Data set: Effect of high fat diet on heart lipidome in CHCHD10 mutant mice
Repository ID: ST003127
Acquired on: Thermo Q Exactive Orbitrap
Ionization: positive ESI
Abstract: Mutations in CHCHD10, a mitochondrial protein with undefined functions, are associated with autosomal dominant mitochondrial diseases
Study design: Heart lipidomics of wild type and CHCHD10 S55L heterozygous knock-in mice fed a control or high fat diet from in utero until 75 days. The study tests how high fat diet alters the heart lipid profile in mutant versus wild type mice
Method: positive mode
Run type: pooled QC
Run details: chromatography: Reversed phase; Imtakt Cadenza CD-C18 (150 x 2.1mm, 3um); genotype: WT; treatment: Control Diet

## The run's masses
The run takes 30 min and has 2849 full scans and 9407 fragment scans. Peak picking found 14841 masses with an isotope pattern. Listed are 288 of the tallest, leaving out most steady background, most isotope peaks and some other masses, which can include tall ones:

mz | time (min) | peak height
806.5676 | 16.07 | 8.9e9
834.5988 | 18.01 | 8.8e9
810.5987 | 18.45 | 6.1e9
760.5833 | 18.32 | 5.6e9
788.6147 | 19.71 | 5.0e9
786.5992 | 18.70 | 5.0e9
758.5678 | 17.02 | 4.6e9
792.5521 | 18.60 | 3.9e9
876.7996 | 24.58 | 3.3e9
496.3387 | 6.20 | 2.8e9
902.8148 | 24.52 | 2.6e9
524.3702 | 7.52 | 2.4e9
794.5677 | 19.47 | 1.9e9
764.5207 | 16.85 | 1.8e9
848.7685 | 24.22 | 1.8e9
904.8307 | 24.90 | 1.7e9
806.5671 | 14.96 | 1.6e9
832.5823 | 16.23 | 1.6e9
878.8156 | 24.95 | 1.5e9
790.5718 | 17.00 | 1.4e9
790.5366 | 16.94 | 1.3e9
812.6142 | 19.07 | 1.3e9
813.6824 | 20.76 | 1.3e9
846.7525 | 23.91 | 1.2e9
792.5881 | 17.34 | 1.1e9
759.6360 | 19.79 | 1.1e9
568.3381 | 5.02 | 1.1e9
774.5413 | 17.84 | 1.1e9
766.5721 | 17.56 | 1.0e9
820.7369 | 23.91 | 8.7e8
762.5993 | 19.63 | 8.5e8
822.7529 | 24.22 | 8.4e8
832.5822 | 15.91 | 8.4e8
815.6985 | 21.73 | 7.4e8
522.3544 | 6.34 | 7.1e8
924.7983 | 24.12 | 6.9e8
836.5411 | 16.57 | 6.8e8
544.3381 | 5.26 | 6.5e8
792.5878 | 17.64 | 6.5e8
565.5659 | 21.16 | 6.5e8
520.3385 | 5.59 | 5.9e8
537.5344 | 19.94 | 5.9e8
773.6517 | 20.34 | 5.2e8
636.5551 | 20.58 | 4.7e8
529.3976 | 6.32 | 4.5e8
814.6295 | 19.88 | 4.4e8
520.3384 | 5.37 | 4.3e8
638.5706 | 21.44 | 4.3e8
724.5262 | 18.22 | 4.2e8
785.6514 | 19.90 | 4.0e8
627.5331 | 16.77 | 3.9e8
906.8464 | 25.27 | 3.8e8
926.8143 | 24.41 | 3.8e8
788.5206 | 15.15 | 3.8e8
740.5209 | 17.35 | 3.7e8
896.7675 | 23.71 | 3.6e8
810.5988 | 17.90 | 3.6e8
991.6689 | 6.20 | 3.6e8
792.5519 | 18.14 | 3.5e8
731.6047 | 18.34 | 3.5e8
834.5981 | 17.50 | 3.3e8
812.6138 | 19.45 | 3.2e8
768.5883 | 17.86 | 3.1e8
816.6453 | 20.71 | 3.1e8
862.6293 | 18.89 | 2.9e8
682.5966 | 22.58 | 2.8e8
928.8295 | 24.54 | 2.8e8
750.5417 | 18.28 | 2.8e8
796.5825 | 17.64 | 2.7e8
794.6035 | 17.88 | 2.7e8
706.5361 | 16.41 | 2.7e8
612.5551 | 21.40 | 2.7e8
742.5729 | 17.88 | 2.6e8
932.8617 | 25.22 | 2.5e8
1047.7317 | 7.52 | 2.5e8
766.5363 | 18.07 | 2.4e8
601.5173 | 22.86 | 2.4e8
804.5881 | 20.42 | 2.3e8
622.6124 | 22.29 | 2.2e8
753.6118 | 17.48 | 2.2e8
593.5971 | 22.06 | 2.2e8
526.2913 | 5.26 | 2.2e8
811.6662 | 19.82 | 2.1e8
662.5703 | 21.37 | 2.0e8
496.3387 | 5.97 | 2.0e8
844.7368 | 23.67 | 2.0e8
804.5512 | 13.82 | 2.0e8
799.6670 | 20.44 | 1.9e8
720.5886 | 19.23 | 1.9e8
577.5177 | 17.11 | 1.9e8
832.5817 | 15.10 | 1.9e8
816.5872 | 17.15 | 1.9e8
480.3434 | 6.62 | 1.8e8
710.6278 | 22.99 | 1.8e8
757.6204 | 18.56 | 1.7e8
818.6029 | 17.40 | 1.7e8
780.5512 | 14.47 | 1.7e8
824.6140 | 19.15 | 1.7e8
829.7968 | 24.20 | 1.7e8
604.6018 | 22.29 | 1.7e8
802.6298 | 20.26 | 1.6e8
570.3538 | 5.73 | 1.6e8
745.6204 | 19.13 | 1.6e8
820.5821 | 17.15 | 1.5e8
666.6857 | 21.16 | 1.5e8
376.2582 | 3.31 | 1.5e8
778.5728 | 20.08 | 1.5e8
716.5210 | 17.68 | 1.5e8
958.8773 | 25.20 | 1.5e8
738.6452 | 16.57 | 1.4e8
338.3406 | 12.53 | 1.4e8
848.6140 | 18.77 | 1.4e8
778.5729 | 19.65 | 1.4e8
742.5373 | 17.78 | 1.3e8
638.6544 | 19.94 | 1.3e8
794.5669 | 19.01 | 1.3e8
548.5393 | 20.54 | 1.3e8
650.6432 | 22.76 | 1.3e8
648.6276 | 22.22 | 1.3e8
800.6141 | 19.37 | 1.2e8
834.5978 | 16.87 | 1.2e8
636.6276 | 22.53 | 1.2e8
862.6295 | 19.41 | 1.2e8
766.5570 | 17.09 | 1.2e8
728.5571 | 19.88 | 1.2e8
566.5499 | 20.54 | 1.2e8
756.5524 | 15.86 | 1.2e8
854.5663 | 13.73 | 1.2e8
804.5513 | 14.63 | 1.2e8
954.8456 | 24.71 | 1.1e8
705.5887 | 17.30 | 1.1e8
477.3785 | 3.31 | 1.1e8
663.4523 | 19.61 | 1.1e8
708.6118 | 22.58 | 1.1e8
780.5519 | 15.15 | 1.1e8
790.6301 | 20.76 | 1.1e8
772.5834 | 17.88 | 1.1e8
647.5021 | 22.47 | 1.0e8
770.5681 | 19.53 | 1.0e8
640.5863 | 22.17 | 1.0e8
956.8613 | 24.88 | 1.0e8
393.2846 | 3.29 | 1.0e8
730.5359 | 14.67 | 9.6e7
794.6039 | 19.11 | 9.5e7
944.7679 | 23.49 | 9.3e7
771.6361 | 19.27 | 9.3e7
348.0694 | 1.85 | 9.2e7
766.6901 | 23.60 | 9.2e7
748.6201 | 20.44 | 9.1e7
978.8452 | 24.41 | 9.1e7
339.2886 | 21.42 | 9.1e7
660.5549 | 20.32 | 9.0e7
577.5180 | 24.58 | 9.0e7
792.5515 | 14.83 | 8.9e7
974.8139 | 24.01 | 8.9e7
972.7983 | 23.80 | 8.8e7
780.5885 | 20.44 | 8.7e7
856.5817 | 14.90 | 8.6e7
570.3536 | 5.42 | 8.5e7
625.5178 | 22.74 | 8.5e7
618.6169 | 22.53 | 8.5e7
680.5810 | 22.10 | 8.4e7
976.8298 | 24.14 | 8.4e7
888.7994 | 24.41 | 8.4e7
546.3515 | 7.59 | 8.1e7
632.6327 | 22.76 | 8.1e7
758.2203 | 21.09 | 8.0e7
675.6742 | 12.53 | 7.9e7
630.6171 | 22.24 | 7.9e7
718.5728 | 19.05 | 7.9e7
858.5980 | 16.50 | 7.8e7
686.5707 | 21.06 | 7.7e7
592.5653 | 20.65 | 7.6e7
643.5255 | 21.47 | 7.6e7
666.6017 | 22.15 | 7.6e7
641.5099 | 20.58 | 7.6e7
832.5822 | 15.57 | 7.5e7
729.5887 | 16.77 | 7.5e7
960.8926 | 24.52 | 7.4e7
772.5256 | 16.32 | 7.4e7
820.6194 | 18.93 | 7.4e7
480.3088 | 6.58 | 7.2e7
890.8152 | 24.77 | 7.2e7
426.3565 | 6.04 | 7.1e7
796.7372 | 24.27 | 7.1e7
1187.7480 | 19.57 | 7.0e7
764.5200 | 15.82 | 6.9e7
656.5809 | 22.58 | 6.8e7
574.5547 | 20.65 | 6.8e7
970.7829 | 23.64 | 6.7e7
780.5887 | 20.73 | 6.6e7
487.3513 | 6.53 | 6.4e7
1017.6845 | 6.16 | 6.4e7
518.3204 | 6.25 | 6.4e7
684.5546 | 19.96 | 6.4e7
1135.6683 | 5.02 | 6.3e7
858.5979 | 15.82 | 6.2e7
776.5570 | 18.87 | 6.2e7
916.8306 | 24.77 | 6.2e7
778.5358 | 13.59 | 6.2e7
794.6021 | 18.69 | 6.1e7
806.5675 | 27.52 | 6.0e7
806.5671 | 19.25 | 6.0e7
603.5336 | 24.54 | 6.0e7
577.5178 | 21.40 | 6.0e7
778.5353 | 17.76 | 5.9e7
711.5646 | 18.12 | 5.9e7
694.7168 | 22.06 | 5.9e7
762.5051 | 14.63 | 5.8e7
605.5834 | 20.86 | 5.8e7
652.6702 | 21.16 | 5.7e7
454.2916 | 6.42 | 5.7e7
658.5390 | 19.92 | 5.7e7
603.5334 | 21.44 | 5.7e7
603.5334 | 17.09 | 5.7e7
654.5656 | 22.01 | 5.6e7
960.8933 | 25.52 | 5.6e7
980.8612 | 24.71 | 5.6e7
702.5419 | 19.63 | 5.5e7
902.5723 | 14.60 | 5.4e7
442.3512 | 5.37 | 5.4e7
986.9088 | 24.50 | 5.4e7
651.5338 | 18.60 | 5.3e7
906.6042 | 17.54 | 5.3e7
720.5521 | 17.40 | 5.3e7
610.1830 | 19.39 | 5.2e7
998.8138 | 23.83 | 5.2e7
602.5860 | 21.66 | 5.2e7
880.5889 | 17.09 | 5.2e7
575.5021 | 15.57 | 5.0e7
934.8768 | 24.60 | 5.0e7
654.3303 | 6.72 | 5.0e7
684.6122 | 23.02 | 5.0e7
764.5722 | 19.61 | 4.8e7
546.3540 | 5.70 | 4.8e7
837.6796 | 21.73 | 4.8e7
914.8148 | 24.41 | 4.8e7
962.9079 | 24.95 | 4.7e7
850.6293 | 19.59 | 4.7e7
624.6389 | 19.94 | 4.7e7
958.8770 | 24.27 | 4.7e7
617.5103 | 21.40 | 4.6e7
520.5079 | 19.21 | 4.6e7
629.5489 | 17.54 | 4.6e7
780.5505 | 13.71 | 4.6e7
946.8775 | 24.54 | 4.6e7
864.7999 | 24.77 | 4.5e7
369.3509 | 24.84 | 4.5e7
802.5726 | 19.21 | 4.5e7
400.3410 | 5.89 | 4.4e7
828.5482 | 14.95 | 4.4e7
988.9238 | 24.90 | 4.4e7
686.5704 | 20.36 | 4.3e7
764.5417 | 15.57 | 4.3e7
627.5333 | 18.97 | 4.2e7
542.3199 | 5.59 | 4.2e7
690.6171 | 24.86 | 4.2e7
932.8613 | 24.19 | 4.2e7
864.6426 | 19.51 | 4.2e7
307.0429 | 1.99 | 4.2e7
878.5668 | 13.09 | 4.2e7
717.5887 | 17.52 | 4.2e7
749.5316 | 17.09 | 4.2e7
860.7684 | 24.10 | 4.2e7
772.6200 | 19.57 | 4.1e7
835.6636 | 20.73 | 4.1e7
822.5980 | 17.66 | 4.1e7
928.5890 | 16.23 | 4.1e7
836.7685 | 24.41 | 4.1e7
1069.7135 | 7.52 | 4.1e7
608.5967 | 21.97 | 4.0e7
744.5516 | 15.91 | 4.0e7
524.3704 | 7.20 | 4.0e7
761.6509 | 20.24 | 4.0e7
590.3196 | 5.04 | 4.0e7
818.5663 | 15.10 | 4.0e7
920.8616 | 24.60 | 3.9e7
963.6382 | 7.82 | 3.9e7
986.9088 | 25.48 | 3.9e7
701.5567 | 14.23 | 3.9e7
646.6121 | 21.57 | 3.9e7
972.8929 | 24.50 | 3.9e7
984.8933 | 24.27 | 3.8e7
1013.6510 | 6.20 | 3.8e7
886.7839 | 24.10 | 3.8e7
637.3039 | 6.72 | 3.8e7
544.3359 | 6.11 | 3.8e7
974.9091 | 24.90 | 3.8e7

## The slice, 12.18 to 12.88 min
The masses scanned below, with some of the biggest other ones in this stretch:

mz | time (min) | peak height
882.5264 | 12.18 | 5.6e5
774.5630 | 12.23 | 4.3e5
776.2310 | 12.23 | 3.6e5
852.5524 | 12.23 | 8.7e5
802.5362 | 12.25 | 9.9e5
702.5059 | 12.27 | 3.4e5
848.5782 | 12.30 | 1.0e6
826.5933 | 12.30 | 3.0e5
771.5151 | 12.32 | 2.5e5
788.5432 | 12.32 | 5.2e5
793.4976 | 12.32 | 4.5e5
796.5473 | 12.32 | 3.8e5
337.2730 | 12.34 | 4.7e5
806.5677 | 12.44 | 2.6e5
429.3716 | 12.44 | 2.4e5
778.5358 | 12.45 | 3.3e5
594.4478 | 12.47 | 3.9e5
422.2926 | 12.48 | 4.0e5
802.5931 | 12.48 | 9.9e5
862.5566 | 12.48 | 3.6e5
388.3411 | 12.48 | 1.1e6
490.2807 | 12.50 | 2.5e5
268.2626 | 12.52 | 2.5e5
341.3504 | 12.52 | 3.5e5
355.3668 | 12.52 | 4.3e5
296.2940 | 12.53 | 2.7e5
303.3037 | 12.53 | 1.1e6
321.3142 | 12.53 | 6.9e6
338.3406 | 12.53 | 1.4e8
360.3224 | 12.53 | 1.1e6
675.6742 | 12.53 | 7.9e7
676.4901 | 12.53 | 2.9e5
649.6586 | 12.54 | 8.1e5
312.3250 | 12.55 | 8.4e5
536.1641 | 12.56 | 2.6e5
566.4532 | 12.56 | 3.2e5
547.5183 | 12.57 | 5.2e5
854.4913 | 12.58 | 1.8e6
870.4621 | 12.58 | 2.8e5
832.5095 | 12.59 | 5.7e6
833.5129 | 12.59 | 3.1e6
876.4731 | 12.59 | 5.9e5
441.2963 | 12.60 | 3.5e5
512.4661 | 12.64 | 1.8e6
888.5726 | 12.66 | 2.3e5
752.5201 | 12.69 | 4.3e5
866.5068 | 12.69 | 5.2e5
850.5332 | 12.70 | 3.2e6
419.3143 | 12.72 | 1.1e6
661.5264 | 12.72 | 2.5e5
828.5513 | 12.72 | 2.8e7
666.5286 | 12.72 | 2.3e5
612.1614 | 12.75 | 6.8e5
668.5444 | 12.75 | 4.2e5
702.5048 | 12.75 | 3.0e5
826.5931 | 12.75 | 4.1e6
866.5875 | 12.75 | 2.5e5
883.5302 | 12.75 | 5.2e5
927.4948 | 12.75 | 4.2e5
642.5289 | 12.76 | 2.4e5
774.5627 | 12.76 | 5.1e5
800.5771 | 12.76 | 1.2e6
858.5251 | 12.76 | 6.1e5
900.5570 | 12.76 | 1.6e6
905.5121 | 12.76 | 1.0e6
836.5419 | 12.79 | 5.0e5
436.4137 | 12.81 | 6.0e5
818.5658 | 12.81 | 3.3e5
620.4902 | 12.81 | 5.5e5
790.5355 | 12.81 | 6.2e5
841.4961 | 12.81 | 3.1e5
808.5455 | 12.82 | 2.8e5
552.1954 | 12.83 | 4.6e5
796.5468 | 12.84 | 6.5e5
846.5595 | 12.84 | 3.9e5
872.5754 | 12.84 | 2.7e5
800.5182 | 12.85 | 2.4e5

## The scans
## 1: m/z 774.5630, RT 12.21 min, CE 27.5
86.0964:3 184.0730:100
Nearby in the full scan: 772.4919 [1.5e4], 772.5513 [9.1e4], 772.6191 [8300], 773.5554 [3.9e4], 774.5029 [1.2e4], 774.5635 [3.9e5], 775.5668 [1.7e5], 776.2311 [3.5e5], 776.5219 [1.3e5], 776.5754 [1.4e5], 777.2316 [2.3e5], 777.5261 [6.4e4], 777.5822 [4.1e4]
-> C42H81NO9P+; most likely C42H80NO9P as [M+H]+. No structure assigned.

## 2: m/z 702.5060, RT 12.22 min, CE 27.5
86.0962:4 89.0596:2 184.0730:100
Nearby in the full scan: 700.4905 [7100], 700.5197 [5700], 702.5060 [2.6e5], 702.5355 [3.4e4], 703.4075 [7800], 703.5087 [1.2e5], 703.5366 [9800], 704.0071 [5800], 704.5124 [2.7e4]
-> C38H73NO8P+; most likely C38H72NO8P as [M+H]+. No structure assigned. Class: Glycerophospholipids.
Peak assignments: 86.0962 = C5H12N+

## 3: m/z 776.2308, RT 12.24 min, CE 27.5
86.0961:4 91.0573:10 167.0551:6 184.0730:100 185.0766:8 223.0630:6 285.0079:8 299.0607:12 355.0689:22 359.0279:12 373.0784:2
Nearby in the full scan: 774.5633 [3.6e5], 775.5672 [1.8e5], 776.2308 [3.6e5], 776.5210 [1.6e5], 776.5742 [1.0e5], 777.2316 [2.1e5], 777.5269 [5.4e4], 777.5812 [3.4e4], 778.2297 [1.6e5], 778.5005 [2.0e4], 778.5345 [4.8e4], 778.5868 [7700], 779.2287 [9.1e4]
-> Reads as siloxane background ion. The spectrum may be mixed.

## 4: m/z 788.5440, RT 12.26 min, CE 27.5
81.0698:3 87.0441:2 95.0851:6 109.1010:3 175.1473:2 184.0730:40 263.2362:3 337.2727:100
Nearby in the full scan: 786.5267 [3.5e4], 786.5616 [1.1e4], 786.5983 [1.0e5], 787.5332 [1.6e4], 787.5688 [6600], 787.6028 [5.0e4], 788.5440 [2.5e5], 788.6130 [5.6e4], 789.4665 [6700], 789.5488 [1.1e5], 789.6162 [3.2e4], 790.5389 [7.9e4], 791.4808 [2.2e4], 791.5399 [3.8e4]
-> Composition C42H79NO10P+; not identified further. Class: Glycerophospholipids.
Peak assignments: 95.0851 = C7H11+ | 337.2727 = C21H37O3+

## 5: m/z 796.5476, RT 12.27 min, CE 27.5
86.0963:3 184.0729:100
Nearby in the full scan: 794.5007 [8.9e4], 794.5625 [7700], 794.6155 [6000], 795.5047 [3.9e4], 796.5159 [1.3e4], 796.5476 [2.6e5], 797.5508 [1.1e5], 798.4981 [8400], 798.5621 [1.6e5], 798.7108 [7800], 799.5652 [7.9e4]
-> Appears at about the same time as scan 1, and together they fit one molecule, C42H80NO9P, as [M+H]+ there and [M+Na]+ here. Without that clue: Likely the lipid PC 36:5;O (C44H78NO9P, [M+H]+).

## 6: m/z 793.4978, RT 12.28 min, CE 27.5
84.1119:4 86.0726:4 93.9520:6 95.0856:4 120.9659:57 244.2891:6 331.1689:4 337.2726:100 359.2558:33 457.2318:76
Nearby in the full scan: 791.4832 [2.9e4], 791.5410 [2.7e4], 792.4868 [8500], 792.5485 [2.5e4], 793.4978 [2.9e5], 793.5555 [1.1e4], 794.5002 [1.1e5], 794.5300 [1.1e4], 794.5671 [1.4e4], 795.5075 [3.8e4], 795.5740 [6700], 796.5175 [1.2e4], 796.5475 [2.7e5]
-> Elutes with scan 4, and together they fit one molecule, C42H75O10P, as [M+NH4]+ there and [M+Na]+ here. The ion is then C42H75NaO10P+.
Peak assignments: 331.1689 = C23H23O2+ | 337.2726 = C21H37O3+ | 359.2558 = C21H36NaO3+ | 457.2318 = C21H39NaO7P+

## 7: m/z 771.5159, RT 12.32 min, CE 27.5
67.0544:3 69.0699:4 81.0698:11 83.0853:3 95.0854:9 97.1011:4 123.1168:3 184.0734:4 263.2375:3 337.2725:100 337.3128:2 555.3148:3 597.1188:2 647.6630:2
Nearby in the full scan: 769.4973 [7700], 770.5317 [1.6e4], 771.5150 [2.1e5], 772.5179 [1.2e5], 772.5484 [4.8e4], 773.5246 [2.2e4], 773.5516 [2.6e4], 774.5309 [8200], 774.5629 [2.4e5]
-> Comes out with scan 6, and the two masses fit one molecule, C42H75O10P, as [M+Na]+ there and [M+H]+ here. So this ion is probably C42H76O10P+.
Peak assignments: 69.0699 = C5H9+ | 81.0698 = C6H9+ | 95.0854 = C7H11+ | 97.1011 = C7H13+ | 337.2725 = C21H37O3+

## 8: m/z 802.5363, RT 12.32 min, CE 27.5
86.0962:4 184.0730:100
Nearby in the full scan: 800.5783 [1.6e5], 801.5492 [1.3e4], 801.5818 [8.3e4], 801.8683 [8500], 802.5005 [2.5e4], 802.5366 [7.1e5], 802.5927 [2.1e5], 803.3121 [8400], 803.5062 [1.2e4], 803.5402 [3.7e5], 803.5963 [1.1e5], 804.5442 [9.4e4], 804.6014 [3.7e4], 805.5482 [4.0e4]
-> C46H77NO8P+; most likely C46H76NO8P as [M+H]+. No structure assigned. Class: Glycerophospholipids.

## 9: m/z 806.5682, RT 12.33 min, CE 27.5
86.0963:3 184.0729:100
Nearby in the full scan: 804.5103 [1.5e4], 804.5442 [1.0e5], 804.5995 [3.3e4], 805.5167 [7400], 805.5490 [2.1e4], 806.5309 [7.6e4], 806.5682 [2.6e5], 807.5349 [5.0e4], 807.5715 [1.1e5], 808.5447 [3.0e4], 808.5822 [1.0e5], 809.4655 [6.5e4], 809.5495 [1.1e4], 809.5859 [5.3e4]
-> [M+H]+ of PC 38:6, C46H80NO8P (rule-based lipid annotation). Only the total of carbons and double bonds is known.

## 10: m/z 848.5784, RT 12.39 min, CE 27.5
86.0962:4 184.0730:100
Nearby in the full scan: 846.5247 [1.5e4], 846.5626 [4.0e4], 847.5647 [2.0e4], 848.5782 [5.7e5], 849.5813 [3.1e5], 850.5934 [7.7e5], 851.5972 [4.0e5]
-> Tentative composition C48H83NO9P+. Class: Glycerophospholipids.

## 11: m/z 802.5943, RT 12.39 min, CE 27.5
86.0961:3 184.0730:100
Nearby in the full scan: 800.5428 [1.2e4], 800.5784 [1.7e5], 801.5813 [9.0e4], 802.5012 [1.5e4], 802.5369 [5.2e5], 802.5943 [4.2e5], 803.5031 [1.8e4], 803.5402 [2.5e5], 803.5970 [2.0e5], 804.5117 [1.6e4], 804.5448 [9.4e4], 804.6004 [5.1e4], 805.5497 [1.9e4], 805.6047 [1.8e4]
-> [M+H]+ of PC 36:2;O, C44H84NO9P.

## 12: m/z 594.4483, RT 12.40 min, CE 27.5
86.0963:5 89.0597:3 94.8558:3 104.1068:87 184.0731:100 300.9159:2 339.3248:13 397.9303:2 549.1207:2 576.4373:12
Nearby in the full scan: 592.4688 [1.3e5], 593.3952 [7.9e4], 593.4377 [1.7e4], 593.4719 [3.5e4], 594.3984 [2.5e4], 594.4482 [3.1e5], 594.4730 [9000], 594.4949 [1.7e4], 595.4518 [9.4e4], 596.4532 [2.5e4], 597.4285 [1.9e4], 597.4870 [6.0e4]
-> [M+H]+ of LPC 23:0, C31H64NO7P (rule-based lipid annotation). The spectrum gives chain length, not branching or attachment site.
Peak assignments: 86.0963 = C5H12N+ | 104.1068 = C5H14NO+ | 339.3248 = C22H43O2+ | 576.4373 = C31H63NO6P+

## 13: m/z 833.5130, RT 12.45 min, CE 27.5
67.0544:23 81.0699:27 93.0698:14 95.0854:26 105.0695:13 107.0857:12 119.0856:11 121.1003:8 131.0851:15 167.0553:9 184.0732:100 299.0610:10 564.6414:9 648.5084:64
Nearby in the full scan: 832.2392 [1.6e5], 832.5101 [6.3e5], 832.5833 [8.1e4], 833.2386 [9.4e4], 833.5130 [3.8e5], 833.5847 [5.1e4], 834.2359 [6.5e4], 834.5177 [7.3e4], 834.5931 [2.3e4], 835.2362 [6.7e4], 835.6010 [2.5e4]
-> Tentatively the lipid PS 40:8 (C46H74NO10P, [M+H]+). The selected precursor is its M+1 isotope peak.

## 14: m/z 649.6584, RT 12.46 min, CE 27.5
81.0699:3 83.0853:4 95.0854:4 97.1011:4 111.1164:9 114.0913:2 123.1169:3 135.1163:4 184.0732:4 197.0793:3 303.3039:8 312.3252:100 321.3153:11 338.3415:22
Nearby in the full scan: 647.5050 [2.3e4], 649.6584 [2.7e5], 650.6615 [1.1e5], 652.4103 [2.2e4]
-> Tentative composition C42H85N2O2+.
Peak assignments: 83.0853 = C6H11+ | 95.0854 = C7H11+ | 97.1011 = C7H13+ | 111.1164 = C8H15+ | 135.1163 = C10H15+ | 303.3039 = C22H39+ | 312.3252 = C20H42NO+ | 321.3153 = C22H41O+ | 338.3415 = C22H44NO+

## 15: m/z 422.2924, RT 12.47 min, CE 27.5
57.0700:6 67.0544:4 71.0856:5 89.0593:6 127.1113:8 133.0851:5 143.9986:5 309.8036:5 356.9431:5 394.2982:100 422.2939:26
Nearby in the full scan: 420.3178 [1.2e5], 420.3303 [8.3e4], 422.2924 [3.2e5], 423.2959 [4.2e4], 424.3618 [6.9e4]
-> Losses from the precursor: CO to 394.2982. Tentative formulas, best first: C21H44NO5S+ 0.87. If C21H44NO5S+: peaks explained: 394.2982 C20H44NO4S+, 127.1113 C8H15O+, 71.0856 C5H11+, 57.0700 C4H9+. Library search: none.

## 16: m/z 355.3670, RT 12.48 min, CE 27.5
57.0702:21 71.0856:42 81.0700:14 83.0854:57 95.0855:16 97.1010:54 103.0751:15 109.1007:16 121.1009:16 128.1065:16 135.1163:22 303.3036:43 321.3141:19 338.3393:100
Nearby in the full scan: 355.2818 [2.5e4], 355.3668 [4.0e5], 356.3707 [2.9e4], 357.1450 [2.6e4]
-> Composition C22H47N2O+; not identified further.
Peak assignments: 57.0702 = C4H9+ | 71.0856 = C5H11+ | 81.0700 = C6H9+ | 83.0854 = C6H11+ | 95.0855 = C7H11+ | 97.1010 = C7H13+ | 109.1007 = C8H13+ | 121.1009 = C9H13+ | 128.1065 = C7H14NO+ | 135.1163 = C10H15+

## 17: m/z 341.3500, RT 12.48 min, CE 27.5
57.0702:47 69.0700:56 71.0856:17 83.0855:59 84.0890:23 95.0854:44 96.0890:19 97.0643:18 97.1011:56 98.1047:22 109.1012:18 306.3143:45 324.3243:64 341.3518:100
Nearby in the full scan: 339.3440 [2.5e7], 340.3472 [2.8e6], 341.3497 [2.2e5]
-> Losses from the precursor: NH3 to 324.3243, H2O + NH3 to 306.3143. By mass alone: 109.1012 C8H13+, 97.1011 C7H13+, 97.0643 C6H9O+, 95.0854 C7H11+, 83.0855 C6H11+, 71.0856 C5H11+, 69.0700 C5H9+, 57.0702 C4H9+. Formula: undetermined. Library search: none.

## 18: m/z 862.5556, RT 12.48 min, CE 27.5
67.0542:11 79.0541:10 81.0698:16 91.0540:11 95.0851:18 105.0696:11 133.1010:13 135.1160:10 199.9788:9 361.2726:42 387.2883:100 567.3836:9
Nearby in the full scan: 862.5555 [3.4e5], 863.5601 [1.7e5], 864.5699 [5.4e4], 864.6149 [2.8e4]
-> Composition C48H81NO10P+; not identified further.
Peak assignments: 67.0542 = C5H7+ | 79.0541 = C6H7+ | 81.0698 = C6H9+ | 91.0540 = C7H7+ | 95.0851 = C7H11+ | 105.0696 = C8H9+ | 133.1010 = C10H13+ | 135.1160 = C10H15+ | 361.2726 = C23H37O3+ | 387.2883 = C25H39O3+

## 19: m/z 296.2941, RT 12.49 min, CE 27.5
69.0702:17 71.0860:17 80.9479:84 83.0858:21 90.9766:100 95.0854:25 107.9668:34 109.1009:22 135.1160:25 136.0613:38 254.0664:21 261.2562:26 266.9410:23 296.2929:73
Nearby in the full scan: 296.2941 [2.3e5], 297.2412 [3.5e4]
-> Losses from the precursor: H2O + NH3 to 261.2562. By mass alone: 109.1009 C8H13+, 95.0854 C7H11+, 83.0858 C6H11+, 71.0860 C5H11+, 69.0702 C5H9+. Formula: undetermined. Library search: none.

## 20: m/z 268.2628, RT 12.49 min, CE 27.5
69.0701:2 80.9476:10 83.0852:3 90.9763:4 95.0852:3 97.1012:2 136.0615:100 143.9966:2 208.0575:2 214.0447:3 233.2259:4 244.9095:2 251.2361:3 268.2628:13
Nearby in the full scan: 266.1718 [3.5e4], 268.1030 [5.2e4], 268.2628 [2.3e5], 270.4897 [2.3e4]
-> Tentative composition C17H34NO+. The call may need more than this one scan. Much of the strong signal is not assigned to this ion.

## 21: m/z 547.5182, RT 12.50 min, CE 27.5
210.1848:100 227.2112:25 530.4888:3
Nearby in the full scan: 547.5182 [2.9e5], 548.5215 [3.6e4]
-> Formula only (level 4): ion C35H67N2O2+; adduct uncertain.
Peak assignments: 210.1848 = C13H24NO+ | 227.2112 = C13H27N2O+

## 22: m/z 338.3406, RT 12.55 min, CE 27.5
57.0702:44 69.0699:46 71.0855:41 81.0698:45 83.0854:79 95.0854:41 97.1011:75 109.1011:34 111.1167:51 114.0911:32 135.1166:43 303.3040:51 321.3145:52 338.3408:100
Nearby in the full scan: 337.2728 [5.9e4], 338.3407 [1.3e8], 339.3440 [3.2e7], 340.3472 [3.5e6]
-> Elutes with scan 16, and the two masses fit one molecule, C22H43NO, as [M+NH4]+ there and [M+H]+ here. So this ion is probably C22H44NO+.
Peak assignments: 57.0702 = C4H9+ | 69.0699 = C5H9+ | 71.0855 = C5H11+ | 81.0698 = C6H9+ | 83.0854 = C6H11+ | 95.0854 = C7H11+ | 97.1011 = C7H13+ | 109.1011 = C8H13+ | 111.1167 = C8H15+ | 114.0911 = C6H12NO+ | 135.1166 = C10H15+ | 303.3040 = C22H39+ | 321.3145 = C22H41O+ | 338.3408 = precursor

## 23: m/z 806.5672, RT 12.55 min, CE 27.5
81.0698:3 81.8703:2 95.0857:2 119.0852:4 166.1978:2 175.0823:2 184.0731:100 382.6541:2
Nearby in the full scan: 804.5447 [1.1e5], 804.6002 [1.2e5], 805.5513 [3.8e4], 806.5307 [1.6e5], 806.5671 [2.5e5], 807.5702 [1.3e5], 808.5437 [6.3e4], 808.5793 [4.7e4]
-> Lipid: PC 38:6 (C46H80NO8P, [M+H]+).
Peak assignments: 119.0852 = C9H11+

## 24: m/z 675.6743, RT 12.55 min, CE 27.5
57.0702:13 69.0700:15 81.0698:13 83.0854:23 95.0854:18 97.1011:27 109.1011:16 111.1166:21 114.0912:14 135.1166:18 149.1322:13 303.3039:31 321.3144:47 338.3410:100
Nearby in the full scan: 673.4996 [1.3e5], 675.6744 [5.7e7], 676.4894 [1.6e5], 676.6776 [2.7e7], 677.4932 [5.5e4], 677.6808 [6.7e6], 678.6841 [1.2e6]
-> Elutes with scan 16, and the two masses fit one molecule, C22H43NO, as [M+NH4]+ there and [2M+H]+ here. That would make the ion C44H87N2O2+.
Peak assignments: 57.0702 = C4H9+ | 69.0700 = C5H9+ | 81.0698 = C6H9+ | 83.0854 = C6H11+ | 95.0854 = C7H11+ | 97.1011 = C7H13+ | 109.1011 = C8H13+ | 111.1166 = C8H15+ | 114.0912 = C6H12NO+ | 135.1166 = C10H15+ | 149.1322 = C11H17+ | 303.3039 = C22H39+ | 321.3144 = C22H41O+ | 338.3410 = C22H44NO+

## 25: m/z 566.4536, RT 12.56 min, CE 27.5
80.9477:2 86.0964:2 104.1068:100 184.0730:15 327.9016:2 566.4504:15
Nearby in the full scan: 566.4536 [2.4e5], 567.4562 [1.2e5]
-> Composition C30H65NO6P+; not identified further. Class: Glycerophospholipids.
Peak assignments: 104.1068 = C5H14NO+ | 566.4504 = precursor

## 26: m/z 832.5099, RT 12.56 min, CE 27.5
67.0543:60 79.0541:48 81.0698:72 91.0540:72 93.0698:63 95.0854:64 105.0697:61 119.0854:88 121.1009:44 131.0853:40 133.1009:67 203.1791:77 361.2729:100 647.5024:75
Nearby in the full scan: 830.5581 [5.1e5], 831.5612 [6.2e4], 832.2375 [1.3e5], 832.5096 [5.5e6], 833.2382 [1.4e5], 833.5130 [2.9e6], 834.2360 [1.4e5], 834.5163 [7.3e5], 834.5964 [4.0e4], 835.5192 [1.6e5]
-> Level 3: PS 40:8 | C46H74NO10P | [M+H]+. Sum composition; the individual chains are not resolved.
Peak assignments: 67.0543 = C5H7+ | 79.0541 = C6H7+ | 81.0698 = C6H9+ | 91.0540 = C7H7+ | 93.0698 = C7H9+ | 95.0854 = C7H11+ | 105.0697 = C8H9+ | 119.0854 = C9H11+ | 121.1009 = C9H13+ | 131.0853 = C10H11+ | 133.1009 = C10H13+ | 203.1791 = C15H23+ | 361.2729 = C23H37O3+

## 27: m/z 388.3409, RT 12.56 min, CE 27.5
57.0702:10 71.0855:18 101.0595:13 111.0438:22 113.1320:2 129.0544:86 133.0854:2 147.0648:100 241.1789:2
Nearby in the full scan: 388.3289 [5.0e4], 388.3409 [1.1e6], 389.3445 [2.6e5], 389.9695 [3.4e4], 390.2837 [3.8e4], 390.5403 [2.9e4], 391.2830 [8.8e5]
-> Composition C22H46NO4+; not identified further. Class: Fatty Acyls.
Peak assignments: 57.0702 = C4H9+ | 71.0855 = C5H11+ | 101.0595 = C5H9O2+ | 111.0438 = C6H7O2+ | 129.0544 = C6H9O3+ | 147.0648 = C6H11O4+

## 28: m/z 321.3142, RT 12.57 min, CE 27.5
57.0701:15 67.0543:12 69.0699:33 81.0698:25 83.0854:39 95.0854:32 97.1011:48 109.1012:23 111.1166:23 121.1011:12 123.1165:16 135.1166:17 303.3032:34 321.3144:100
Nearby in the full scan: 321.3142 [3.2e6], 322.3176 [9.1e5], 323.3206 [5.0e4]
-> Elutes with scan 16, and together they fit one molecule, C22H43NO, as [M+NH4]+ there and [M+H-NH3]+ here. So this ion is probably C22H41O+.
Peak assignments: 57.0701 = C4H9+ | 67.0543 = C5H7+ | 69.0699 = C5H9+ | 81.0698 = C6H9+ | 83.0854 = C6H11+ | 95.0854 = C7H11+ | 97.1011 = C7H13+ | 109.1012 = C8H13+ | 111.1166 = C8H15+ | 121.1011 = C9H13+ | 123.1165 = C9H15+ | 135.1166 = C10H15+ | 303.3032 = C22H39+ | 321.3144 = precursor

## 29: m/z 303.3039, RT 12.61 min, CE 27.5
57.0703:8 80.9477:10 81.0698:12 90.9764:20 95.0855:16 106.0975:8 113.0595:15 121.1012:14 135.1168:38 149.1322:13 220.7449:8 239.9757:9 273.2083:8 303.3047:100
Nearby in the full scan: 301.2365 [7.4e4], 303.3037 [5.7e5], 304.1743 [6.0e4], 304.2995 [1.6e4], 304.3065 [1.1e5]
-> Composition C22H39+; not identified further. Possibly formed in the source.
Peak assignments: 57.0703 = C4H9+ | 81.0698 = C6H9+ | 95.0855 = C7H11+ | 121.1012 = C9H13+ | 135.1168 = C10H15+ | 149.1322 = C11H17+ | 303.3047 = precursor

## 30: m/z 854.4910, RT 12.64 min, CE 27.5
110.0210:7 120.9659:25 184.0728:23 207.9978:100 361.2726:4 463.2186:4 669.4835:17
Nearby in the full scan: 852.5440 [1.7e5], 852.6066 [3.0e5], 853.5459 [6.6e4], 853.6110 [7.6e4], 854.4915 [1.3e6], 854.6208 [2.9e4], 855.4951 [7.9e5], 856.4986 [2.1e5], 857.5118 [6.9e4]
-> Comes out with scan 26, and the two masses fit one molecule, C46H74NO10P, as [M+H]+ there and [M+Na]+ here. The ion is then C46H74NNaO10P+.
Peak assignments: 110.0210 = C3H5NNaO2+ | 207.9978 = C3H8NNaO6P+

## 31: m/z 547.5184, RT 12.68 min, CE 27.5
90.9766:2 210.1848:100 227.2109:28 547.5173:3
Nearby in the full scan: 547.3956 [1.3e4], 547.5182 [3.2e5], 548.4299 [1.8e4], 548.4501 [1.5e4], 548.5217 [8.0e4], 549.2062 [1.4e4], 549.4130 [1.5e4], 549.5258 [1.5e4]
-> The ion is best explained as C35H67N2O2+.
Peak assignments: 210.1848 = C13H24NO+ | 227.2109 = C13H27N2O+ | 547.5173 = precursor

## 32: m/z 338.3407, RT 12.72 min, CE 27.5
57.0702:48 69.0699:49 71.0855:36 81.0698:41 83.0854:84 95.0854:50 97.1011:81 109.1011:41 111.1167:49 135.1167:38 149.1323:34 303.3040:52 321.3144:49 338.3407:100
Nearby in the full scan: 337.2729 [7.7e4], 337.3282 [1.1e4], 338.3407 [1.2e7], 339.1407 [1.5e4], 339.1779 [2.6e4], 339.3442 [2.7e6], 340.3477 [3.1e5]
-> This mass peaks at the same time as that of scan 16, and together they fit one molecule, C22H43NO, as [M+NH4]+ there and [M+H]+ here. The ion is then C22H44NO+.
Peak assignments: 57.0702 = C4H9+ | 69.0699 = C5H9+ | 71.0855 = C5H11+ | 81.0698 = C6H9+ | 83.0854 = C6H11+ | 95.0854 = C7H11+ | 97.1011 = C7H13+ | 109.1011 = C8H13+ | 111.1167 = C8H15+ | 135.1167 = C10H15+ | 149.1323 = C11H17+ | 303.3040 = C22H39+ | 321.3144 = C22H41O+ | 338.3407 = precursor

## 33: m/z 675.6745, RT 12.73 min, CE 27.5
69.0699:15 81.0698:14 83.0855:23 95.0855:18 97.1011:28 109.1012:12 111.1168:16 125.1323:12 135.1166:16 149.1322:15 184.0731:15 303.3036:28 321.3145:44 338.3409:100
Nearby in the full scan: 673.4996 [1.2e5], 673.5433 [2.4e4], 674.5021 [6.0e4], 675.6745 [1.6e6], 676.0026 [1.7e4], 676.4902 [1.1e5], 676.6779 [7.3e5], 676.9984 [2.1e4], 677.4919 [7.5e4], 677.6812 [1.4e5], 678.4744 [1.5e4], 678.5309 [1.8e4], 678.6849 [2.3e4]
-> This mass peaks at the same time as that of scan 16, and the two masses fit one molecule, C22H43NO, as [M+NH4]+ there and [2M+H]+ here. The ion is then C44H87N2O2+.
Peak assignments: 69.0699 = C5H9+ | 81.0698 = C6H9+ | 83.0855 = C6H11+ | 95.0855 = C7H11+ | 97.1011 = C7H13+ | 109.1012 = C8H13+ | 111.1168 = C8H15+ | 125.1323 = C9H17+ | 135.1166 = C10H15+ | 149.1322 = C11H17+ | 303.3036 = C22H39+ | 321.3145 = C22H41O+ | 338.3409 = C22H44NO+

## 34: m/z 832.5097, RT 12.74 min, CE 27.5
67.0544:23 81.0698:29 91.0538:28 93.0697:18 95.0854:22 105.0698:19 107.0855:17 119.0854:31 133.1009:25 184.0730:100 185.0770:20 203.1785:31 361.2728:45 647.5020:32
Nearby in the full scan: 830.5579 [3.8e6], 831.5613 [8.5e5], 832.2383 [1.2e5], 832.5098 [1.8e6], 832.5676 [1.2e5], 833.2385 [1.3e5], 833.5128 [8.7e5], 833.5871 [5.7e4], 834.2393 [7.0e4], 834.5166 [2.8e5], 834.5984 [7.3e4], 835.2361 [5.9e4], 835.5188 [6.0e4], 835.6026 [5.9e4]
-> Fragments are those of a phosphatidylserine. Mass fits PS 40:8, C46H74NO10P, as [M+H]+.
Peak assignments: 67.0544 = C5H7+ | 81.0698 = C6H9+ | 91.0538 = C7H7+ | 93.0697 = C7H9+ | 95.0854 = C7H11+ | 105.0698 = C8H9+ | 107.0855 = C8H11+ | 119.0854 = C9H11+ | 133.1009 = C10H13+ | 203.1785 = C15H23+ | 361.2728 = C23H37O3+

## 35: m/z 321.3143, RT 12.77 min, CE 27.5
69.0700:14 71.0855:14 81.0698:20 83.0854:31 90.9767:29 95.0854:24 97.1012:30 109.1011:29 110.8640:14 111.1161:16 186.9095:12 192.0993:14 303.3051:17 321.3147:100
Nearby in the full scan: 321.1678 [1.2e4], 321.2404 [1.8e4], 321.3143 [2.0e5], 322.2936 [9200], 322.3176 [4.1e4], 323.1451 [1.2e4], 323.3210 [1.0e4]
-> This mass peaks at the same time as that of scan 16, and the two masses fit one molecule, C22H43NO, as [M+NH4]+ there and [M+H-NH3]+ here. So this ion is probably C22H41O+.
Peak assignments: 69.0700 = C5H9+ | 71.0855 = C5H11+ | 81.0698 = C6H9+ | 83.0854 = C6H11+ | 95.0854 = C7H11+ | 97.1012 = C7H13+ | 109.1011 = C8H13+ | 111.1161 = C8H15+ | 303.3051 = C22H39+ | 321.3147 = precursor

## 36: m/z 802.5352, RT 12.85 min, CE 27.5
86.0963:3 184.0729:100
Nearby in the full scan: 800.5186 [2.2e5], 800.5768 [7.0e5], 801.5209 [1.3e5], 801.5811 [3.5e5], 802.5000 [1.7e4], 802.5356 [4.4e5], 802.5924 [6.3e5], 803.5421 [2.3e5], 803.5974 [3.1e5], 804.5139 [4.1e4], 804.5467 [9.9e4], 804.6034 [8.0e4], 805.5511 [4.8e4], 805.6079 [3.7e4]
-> C46H77NO8P+; most likely C46H78NO9P as [M+H-H2O]+. No structure assigned. Class: Glycerophospholipids. The spectrum may be mixed.

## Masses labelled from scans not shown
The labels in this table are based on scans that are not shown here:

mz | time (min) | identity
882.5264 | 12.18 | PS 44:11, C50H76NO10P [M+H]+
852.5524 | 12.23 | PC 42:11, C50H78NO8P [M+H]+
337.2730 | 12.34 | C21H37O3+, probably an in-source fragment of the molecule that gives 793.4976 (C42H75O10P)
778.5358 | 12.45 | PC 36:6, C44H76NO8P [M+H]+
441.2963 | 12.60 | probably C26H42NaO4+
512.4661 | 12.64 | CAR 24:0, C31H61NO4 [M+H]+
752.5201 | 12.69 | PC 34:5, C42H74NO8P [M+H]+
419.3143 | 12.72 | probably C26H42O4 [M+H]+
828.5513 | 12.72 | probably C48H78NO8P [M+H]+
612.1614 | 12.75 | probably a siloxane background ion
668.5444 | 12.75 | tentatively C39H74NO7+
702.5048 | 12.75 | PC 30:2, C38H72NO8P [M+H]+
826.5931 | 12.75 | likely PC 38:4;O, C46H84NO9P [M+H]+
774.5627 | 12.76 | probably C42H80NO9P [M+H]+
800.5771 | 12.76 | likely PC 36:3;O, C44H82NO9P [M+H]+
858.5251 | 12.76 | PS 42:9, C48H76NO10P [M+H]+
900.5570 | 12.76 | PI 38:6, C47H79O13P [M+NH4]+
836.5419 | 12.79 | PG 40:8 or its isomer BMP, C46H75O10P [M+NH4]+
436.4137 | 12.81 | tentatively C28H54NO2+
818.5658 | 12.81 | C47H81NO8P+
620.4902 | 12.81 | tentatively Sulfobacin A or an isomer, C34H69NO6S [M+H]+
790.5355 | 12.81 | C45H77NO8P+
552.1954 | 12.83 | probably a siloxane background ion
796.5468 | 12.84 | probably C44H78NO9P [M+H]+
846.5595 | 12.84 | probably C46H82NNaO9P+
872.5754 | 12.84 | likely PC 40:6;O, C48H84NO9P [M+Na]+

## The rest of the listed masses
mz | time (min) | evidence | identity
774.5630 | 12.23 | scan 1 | probably C42H80NO9P [M+H]+
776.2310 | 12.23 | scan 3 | probably a siloxane background ion
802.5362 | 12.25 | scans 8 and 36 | probably C46H76NO8P [M+H]+
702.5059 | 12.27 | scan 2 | probably C38H72NO8P [M+H]+
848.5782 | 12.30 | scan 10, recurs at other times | tentatively C48H83NO9P+ (perhaps background, or a peak's tail)
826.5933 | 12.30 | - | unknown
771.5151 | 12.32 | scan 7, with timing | probably [M+H]+ of the molecule that gives 793.4976 (C42H75O10P)
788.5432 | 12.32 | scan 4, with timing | probably [M+NH4]+ of the molecule that gives 793.4976 (C42H75O10P)
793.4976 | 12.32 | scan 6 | probably C42H75O10P [M+Na]+
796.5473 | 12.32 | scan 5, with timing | likely PC 36:5;O, C44H78NO9P [M+H]+, though it may just be [M+Na]+ of the molecule that gives 774.5630 (C42H80NO9P)
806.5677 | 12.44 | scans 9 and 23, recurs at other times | PC 38:6, C46H80NO8P [M+H]+ (perhaps background, or a peak's tail)
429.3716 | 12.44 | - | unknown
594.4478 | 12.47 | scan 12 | LPC 23:0, C31H64NO7P [M+H]+
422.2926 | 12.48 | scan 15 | unknown
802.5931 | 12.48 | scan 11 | PC 36:2;O, C44H84NO9P [M+H]+
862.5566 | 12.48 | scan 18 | C48H81NO10P+
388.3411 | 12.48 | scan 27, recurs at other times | C22H46NO4+ (perhaps background, or a peak's tail)
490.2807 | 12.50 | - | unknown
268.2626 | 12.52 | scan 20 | tentatively C17H34NO+ (the spectrum may be mixed)
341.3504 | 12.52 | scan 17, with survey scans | probably an isotope peak of 338.3406
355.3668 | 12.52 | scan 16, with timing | probably [M+NH4]+ of the molecule that gives 338.3406 (C22H43NO)
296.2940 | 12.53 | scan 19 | unknown
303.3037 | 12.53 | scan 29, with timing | C22H39+, probably an in-source fragment of the molecule that gives 338.3406 (C22H43NO)
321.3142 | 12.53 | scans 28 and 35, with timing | probably [M+H-NH3]+ of the molecule that gives 338.3406 (C22H43NO)
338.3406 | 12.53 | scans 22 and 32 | C22H44NO+, which with 360.3224, 355.3668, 675.6742, 321.3142 and 303.3037 fits [M+H]+ of C22H43NO
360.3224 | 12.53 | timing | probably [M+Na]+ of the molecule that gives 338.3406 (C22H43NO)
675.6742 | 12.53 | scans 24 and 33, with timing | probably [2M+H]+ of the molecule that gives 338.3406 (C22H43NO)
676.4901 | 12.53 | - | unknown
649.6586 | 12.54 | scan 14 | tentatively C42H85N2O2+
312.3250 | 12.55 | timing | probably an in-source fragment of the molecule that gives 649.6586 (tentatively C42H85N2O2+)
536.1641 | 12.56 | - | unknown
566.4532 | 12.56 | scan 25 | C30H65NO6P+
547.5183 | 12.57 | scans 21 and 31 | C35H67N2O2+
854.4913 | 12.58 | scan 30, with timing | probably [M+Na]+ of the molecule that gives 832.5095 (PS 40:8)
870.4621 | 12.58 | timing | probably [M+K]+ of the molecule that gives 832.5095 (PS 40:8)
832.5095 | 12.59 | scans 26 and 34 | PS 40:8, C46H74NO10P [M+H]+
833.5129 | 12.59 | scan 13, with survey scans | probably an isotope peak of 832.5095
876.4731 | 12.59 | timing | probably [M+2Na-H]+ of the molecule that gives 832.5095 (PS 40:8)
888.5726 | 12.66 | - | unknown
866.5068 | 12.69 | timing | probably [M+K]+ of the molecule that gives 828.5513 (C48H78NO8P)
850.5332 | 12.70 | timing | probably [M+Na]+ of the molecule that gives 828.5513 (C48H78NO8P)
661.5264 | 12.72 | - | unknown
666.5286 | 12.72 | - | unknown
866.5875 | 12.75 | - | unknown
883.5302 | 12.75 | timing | probably [M+H]+ of the molecule that gives 900.5570 (PI 38:6)
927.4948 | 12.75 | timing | probably [M+2Na-H]+ of the molecule that gives 900.5570 (PI 38:6)
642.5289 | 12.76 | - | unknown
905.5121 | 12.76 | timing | probably [M+Na]+ of the molecule that gives 900.5570 (PI 38:6)
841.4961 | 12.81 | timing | probably [M+Na]+ of the molecule that gives 836.5419 (PG 40:8 or its isomer BMP)
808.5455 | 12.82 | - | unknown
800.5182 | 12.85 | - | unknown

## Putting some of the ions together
- At 12.32 min, 4 masses probably come from one molecule, C42H75O10P: 793.4976 [M+Na]+, 771.5151 [M+H]+, 788.5432 [M+NH4]+ and 337.2730 fragment.
- At 12.53 min, 6 masses probably come from one molecule, C22H43NO: 338.3406 [M+H]+, 360.3224 [M+Na]+, 355.3668 [M+NH4]+, 675.6742 [2M+H]+, 321.3142 [M+H-NH3]+ and 303.3037 fragment.
- At 12.59 min, 4 masses probably come from one molecule, PS 40:8 (C46H74NO10P): 832.5095 [M+H]+, 854.4913 [M+Na]+, 870.4621 [M+K]+ and 876.4731 [M+2Na-H]+.
- At 12.72 min, 3 masses probably come from one molecule, C48H78NO8P: 828.5513 [M+H]+, 850.5332 [M+Na]+ and 866.5068 [M+K]+.
- At 12.76 min, 4 masses probably come from one molecule, PI 38:6 (C47H79O13P): 900.5570 [M+NH4]+, 883.5302 [M+H]+, 905.5121 [M+Na]+ and 927.4948 [M+2Na-H]+.
- At 12.79 min, 2 masses probably come from one molecule, PG 40:8 or its isomer BMP (C46H75O10P): 836.5419 [M+NH4]+ and 841.4961 [M+Na]+.